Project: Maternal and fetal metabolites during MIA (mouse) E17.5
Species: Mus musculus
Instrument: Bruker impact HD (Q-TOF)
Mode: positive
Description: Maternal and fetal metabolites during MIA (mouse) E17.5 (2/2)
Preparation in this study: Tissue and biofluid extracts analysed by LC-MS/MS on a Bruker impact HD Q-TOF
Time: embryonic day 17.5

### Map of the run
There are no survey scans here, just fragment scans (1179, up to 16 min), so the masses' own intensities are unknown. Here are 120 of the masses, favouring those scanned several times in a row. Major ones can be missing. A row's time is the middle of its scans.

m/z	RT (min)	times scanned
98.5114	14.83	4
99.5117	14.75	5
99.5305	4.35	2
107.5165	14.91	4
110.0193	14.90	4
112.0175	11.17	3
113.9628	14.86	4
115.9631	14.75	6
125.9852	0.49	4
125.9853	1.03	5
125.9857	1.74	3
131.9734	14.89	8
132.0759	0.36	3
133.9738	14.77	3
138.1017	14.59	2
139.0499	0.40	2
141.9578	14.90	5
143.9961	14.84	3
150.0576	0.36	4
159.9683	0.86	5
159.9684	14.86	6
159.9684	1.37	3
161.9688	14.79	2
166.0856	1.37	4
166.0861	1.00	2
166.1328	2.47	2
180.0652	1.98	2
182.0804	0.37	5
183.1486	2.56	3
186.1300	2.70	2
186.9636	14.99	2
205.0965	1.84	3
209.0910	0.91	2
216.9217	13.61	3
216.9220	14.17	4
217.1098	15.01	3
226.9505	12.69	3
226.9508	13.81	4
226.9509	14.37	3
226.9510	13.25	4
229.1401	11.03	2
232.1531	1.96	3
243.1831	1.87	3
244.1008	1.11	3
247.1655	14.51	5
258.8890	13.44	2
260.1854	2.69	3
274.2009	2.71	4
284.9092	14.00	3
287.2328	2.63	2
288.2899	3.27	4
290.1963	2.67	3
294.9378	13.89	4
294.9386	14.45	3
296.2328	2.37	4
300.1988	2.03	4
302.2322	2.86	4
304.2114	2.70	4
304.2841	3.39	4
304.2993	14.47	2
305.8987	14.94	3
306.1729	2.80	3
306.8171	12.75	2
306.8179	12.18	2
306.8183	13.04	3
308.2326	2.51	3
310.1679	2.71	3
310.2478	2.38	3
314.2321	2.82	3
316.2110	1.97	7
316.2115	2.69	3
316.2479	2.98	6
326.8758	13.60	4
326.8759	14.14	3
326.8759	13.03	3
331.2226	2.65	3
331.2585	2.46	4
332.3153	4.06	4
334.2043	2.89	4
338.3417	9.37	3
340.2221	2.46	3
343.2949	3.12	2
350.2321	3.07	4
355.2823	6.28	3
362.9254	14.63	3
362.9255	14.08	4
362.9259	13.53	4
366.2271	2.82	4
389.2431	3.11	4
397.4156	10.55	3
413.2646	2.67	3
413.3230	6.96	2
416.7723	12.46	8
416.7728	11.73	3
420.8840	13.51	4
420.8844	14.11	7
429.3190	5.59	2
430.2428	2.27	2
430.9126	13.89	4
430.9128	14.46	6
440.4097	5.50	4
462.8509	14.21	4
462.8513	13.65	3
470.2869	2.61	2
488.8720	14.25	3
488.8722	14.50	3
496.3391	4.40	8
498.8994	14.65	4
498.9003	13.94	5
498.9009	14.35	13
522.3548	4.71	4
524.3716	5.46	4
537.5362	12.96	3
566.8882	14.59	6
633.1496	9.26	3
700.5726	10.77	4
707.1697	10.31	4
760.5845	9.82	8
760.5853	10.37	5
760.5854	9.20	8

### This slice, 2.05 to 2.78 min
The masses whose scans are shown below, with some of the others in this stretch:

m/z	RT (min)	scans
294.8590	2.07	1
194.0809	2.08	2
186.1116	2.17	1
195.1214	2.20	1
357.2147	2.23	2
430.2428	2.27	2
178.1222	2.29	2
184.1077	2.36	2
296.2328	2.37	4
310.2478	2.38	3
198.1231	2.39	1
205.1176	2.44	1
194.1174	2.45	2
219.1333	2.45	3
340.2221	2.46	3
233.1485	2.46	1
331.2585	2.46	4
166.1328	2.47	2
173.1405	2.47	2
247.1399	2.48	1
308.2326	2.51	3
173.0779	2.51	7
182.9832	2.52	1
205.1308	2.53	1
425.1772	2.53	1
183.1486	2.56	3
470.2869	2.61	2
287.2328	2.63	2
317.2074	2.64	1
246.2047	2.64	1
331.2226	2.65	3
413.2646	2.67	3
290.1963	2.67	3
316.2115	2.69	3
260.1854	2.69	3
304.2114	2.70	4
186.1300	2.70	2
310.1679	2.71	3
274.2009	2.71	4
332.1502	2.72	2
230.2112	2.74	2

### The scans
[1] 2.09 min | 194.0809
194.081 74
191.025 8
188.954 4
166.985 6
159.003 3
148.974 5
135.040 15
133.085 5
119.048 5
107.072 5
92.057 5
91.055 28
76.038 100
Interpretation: Tentative formulas, best first: C10H12NO3+, score 0.91. Top candidate: [M+H]+ of C10H11NO3. Under C10H12NO3+: assigned product ions: 119.048 C8H7O+, 91.055 C7H7+, 76.038 C2H6NO2+. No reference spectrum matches.

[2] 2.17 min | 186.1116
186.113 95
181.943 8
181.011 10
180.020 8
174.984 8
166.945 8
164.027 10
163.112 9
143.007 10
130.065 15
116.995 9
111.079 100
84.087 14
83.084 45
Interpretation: The ion is C9H16NO3+. Estimated probability 0.92.
Annotated peaks:
  m/z 83.084 C6H11+ (loss of C3H5NO3)
  m/z 111.079 C7H11O+ (loss of C2H5NO2)
  m/z 186.113 C9H16NO3+ (precursor)

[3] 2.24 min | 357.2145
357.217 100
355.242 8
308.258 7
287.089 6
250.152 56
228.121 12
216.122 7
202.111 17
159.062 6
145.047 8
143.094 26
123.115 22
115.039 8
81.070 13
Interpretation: No formula scored well. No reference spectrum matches.

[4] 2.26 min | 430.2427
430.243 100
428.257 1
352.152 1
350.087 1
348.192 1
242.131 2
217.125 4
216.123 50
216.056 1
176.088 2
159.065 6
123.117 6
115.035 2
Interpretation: [M+H]+ of C21H35NO8, probably COC(=O)CCC(=O)OCCN1C(C)(C)CC(OC(=O)CCC(=O)OC)CC1(C)C. Estimated probability 0.75.
Annotated peaks:
  m/z 123.117 C9H15+
  m/z 159.065 C7H11O4+ from *CCOC(=O)CCC(=O)OC
  m/z 216.123 C10H18NO4+
  m/z 430.243 C21H36NO8+ (precursor)
Possible structures for C21H35NO8 [M+H]+ (probability):
  COC(=O)CCC(=O)OCCN1C(C)(C)CC(OC(=O)CCC(=O)OC)CC1(C)C (0.75)
  something else (0.25)

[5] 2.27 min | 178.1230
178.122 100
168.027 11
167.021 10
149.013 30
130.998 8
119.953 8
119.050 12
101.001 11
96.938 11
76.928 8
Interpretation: Best ion formula, uncertain: C11H16NO+. A better scan would help confirm this.

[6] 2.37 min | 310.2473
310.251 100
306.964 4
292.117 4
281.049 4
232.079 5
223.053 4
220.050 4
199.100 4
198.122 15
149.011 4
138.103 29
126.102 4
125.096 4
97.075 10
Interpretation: No formula scored well. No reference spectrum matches.

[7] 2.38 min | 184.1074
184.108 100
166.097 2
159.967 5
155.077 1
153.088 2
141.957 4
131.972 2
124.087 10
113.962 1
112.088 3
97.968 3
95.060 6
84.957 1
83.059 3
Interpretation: Best ion formula, uncertain: C8H14N3O2+. A better scan would help confirm this.

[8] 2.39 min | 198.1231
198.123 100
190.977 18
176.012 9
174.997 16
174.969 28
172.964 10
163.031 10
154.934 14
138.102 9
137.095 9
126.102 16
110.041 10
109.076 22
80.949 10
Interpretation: Losses from the precursor: C2H4O2 to 138.102. No formula scored well. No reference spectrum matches.

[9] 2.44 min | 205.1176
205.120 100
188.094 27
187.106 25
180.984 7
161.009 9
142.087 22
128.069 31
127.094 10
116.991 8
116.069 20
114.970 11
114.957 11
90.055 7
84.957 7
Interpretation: Best ion formula, uncertain: C8H17N2O4+. A better scan would help confirm this.

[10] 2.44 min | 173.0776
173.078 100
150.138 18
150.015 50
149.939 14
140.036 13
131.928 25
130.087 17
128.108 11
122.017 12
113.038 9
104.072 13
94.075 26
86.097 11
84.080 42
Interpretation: No formula scored well. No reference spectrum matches.

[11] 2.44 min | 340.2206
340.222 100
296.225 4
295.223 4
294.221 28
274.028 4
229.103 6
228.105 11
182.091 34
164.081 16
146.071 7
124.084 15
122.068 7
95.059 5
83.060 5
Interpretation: The ion is C17H30N3O4+. A better scan would help confirm this.

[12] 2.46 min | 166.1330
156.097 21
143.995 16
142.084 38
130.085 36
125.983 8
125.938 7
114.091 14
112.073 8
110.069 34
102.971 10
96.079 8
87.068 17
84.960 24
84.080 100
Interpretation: Best ion formula, uncertain: C9H16N3+. Much of the strong signal is not assigned to this ion.

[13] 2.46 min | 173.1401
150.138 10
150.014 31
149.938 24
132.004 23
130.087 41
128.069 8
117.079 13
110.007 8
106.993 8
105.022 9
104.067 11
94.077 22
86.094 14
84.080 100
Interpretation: Losses from the precursor: C4H8 to 117.079. No formula scored well. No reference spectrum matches.

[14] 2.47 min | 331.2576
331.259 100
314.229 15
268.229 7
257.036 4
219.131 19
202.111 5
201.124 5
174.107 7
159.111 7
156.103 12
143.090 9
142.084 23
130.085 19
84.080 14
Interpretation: Best ion formula, uncertain: C17H35N2O4+. A better scan would help confirm this.

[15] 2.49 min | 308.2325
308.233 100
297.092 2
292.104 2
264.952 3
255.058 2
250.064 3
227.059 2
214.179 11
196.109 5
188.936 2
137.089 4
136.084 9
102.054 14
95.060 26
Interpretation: Tentative formulas, best first: C17H30N3O2+, score 0.14. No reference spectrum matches.

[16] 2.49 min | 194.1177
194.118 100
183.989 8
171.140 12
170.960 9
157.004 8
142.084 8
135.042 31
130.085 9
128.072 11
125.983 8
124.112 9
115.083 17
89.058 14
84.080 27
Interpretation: Likely formula C11H15NO2 ([M+H]+, ion C11H16NO2+).

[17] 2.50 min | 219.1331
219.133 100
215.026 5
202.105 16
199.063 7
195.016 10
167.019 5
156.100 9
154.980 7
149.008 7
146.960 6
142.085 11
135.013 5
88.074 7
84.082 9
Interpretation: Best ion formula, uncertain: C9H19N2O4+.

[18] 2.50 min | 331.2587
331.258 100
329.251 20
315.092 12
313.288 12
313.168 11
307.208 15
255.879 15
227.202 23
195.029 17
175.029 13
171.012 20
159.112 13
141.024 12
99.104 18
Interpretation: The ion is C17H35N2O4+. A better scan would help confirm this.

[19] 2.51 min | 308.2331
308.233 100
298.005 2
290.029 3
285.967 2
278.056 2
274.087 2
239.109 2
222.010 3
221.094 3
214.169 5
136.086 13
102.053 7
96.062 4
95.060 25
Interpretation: Tentative formulas, best first: C17H30N3O2+, score 0.09. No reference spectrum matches.

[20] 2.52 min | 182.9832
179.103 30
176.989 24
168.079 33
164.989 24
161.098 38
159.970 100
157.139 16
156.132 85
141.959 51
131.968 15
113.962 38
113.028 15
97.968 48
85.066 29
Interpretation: Likely inorganic or metal-containing ion. A better scan would help confirm this. Estimated probability 0.72.

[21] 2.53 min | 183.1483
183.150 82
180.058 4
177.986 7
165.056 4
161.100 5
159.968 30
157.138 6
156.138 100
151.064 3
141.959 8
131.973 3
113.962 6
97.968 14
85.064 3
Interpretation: Likely formula C10H18N2O ([M+H]+, ion C10H19N2O+). Estimated probability 0.89.
Annotated peaks:
  m/z 156.138 C9H18NO+ (loss of HCN)
  m/z 183.150 C10H19N2O+ (precursor)

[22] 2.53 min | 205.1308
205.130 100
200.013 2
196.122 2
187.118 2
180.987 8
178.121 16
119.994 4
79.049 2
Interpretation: Elutes with scan 21, and together they fit one molecule, C10H18N2O, as [M+H]+ there and [M+Na]+ here. The ion is then C10H18N2NaO+.

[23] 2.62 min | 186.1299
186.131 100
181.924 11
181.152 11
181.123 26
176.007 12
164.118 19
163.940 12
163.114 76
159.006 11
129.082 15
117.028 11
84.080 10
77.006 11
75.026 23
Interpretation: No formula scored well. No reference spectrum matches.

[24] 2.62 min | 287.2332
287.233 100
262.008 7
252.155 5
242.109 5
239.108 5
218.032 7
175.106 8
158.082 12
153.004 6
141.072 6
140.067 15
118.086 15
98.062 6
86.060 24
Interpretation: No formula scored well. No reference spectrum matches.

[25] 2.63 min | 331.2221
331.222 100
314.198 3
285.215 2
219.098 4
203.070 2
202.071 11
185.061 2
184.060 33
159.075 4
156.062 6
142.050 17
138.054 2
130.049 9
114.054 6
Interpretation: Likely formula C16H30N2O5 ([M+H]+, ion C16H31N2O5+). Estimated probability 0.92. Likely class: Carboxylic acids and derivatives.
Annotated peaks:
  m/z 114.054 C5H8NO2+
  m/z 130.049 C5H8NO3+
  m/z 138.054 C7H8NO2+
  m/z 142.050 C6H8NO3+ (loss of C10H23NO2)
  m/z 202.071 C8H12NO5+ (loss of C8H19N)
  m/z 219.098 C8H15N2O5+ (loss of C8H16)
  m/z 285.215 C15H29N2O3+ (loss of CH2O2)
  m/z 314.198 C16H28NO5+ (loss of NH3)
  m/z 331.222 C16H31N2O5+ (precursor)
Possible structures for C16H30N2O5 [M+H]+ (probability):
  CCCCC(CC)COC(=O)CCNC(CCC(N)=O)C(=O)O (in silico) (0.10)
  CCCCCCCCOC(=O)CCNC(CCC(N)=O)C(=O)O (in silico) (0.03)
  something else (0.87)

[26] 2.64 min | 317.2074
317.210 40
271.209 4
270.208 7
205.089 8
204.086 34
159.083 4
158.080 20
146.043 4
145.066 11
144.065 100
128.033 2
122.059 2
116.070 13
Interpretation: Tentative formulas, best first: C15H29N2O5+, score 0.49. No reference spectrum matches.

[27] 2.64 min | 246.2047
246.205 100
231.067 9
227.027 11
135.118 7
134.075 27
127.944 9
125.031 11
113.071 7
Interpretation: Best ion formula, uncertain: C13H28NO3+. A better scan would help confirm this.

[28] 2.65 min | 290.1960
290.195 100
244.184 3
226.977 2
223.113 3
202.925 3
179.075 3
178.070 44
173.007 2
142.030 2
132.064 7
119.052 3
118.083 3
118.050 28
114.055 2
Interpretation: Best ion formula, uncertain: C14H28NO5+. A better scan would help confirm this. Estimated probability 0.80.
Annotated peaks:
  m/z 114.055 C5H8NO2+ (loss of C9H20O3)
  m/z 118.050 C4H8NO3+ (loss of C10H20O2)
  m/z 132.064 C5H10NO3+ (loss of C9H18O2)
  m/z 178.070 C6H12NO5+ (loss of C8H16)
  m/z 290.195 C14H28NO5+ (precursor)

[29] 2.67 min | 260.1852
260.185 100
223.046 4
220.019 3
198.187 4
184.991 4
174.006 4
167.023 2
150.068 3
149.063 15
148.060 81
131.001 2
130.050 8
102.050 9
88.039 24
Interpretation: Best ion formula, uncertain: C13H26NO4+. A better scan would help confirm this. Estimated probability 0.81.
Annotated peaks:
  m/z 88.039 C3H6NO2+ (loss of C10H20O2)
  m/z 130.050 C5H8NO3+ (loss of C8H18O)
  m/z 148.060 C5H10NO4+ (loss of C8H16)
  m/z 260.185 C13H26NO4+ (precursor)

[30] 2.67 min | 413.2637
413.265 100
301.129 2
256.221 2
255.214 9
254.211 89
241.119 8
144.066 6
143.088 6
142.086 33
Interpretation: Best ion formula, uncertain: C24H38NaO4+. Another ion of the same compound would help confirm this. Much of the strong signal is not assigned to this ion.

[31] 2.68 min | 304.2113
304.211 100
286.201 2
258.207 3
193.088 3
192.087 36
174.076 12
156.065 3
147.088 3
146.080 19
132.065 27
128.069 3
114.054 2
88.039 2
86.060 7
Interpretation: Likely formula C15H29NO5 ([M+H]+, ion C15H30NO5+). Estimated probability 0.98. Likely class: Carboxylic acids and derivatives.
Annotated peaks:
  m/z 86.060 C4H8NO+
  m/z 88.039 C3H6NO2+
  m/z 114.054 C5H8NO2+ (loss of C10H22O3)
  m/z 128.069 C6H10NO2+ (loss of C9H20O3)
  m/z 132.065 C5H10NO3+ (loss of C10H20O2)
  m/z 156.065 C7H10NO3+
  m/z 174.076 C7H12NO4+ (loss of C8H18O)
  m/z 192.087 C7H14NO5+ (loss of C8H16)
  m/z 258.207 C14H28NO3+ (loss of CH2O2)
  m/z 286.201 C15H28NO4+ (loss of H2O)
  m/z 304.211 C15H30NO5+ (precursor)

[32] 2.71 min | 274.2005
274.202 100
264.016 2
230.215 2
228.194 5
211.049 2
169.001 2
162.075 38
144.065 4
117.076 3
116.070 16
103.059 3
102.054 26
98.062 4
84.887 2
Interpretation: Best ion formula, uncertain: C14H28NO4+. A better scan would help confirm this. Estimated probability 0.80.
Annotated peaks:
  m/z 102.054 C4H8NO2+ (loss of C10H20O2)
  m/z 116.070 C5H10NO2+ (loss of C9H18O2)
  m/z 144.065 C6H10NO3+ (loss of C8H18O)
  m/z 162.075 C6H12NO4+ (loss of C8H16)
  m/z 274.202 C14H28NO4+ (precursor)
Possible structures for C14H27NO4 [M+H]+ (probability):
  CC(C)(C)OC(=O)CCNCCC(=O)OC(C)(C)C (0.12)
  3-[2-carboxyethyl(2-ethylhexyl)amino]propanoic acid, CCCCC(CC)CN(CCC(=O)O)CCC(=O)O (0.03)
  something else (0.85)

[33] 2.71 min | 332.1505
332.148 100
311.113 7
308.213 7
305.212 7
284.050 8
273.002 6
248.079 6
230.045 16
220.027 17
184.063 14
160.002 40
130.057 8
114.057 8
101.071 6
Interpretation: No formula scored well. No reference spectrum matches.

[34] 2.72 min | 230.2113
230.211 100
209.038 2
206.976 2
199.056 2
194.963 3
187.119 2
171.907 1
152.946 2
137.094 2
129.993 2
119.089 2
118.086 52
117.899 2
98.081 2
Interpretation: Likely formula C13H27NO2 ([M+H]+, ion C13H28NO2+). Estimated probability 0.82.
Annotated peaks:
  m/z 118.086 C5H12NO2+ (loss of C8H16)
  m/z 230.211 C13H28NO2+ (precursor)

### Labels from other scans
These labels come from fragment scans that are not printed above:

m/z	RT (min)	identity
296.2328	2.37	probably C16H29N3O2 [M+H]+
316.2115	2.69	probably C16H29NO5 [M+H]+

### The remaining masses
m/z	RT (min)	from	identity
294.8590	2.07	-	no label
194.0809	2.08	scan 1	no label
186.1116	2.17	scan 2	C9H16NO3+
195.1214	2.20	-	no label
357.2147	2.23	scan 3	no label
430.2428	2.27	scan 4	likely COC(=O)CCC(=O)OCCN1C(C)(C)CC(OC(=O)CCC(=O)OC)CC1(C)C, C21H35NO8 [M+H]+, usually a lab contaminant
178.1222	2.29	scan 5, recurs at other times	tentatively C11H16NO+ (perhaps background, or a peak's tail)
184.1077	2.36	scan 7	tentatively C8H14N3O2+
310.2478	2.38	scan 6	no label
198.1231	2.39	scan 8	no label
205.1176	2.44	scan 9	tentatively C8H17N2O4+
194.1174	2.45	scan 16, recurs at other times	probably C11H15NO2 [M+H]+ (perhaps background, or a peak's tail)
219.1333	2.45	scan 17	tentatively C9H19N2O4+
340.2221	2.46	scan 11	probably C17H30N3O4+
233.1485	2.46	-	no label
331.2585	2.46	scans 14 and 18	tentatively C17H35N2O4+
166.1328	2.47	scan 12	tentatively C9H16N3+ (the spectrum may be mixed)
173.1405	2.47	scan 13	no label
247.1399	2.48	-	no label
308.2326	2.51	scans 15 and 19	no label
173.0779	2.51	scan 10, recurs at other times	no label (perhaps background, or a peak's tail)
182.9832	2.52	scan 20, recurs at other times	probably an inorganic or metal-containing ion (perhaps background, or a peak's tail)
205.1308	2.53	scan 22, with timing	probably [M+Na]+ of the molecule that gives 183.1486 (C10H18N2O)
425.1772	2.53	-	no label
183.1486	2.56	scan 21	probably C10H18N2O [M+H]+
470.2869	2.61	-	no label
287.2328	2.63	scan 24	no label
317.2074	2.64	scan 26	no label
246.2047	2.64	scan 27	tentatively C13H28NO3+
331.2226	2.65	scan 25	probably C16H30N2O5 [M+H]+
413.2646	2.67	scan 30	tentatively C24H38NaO4+ (the spectrum may be mixed)
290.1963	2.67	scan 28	tentatively C14H28NO5+
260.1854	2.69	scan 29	tentatively C13H26NO4+
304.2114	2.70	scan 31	probably C15H29NO5 [M+H]+
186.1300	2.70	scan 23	no label
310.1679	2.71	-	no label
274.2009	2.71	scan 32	tentatively C14H28NO4+
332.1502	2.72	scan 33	no label
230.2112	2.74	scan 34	probably C13H27NO2 [M+H]+

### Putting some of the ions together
- At 2.56 min, 2 masses probably come from one molecule, C10H18N2O: 183.1486 [M+H]+ and 205.1308 [M+Na]+.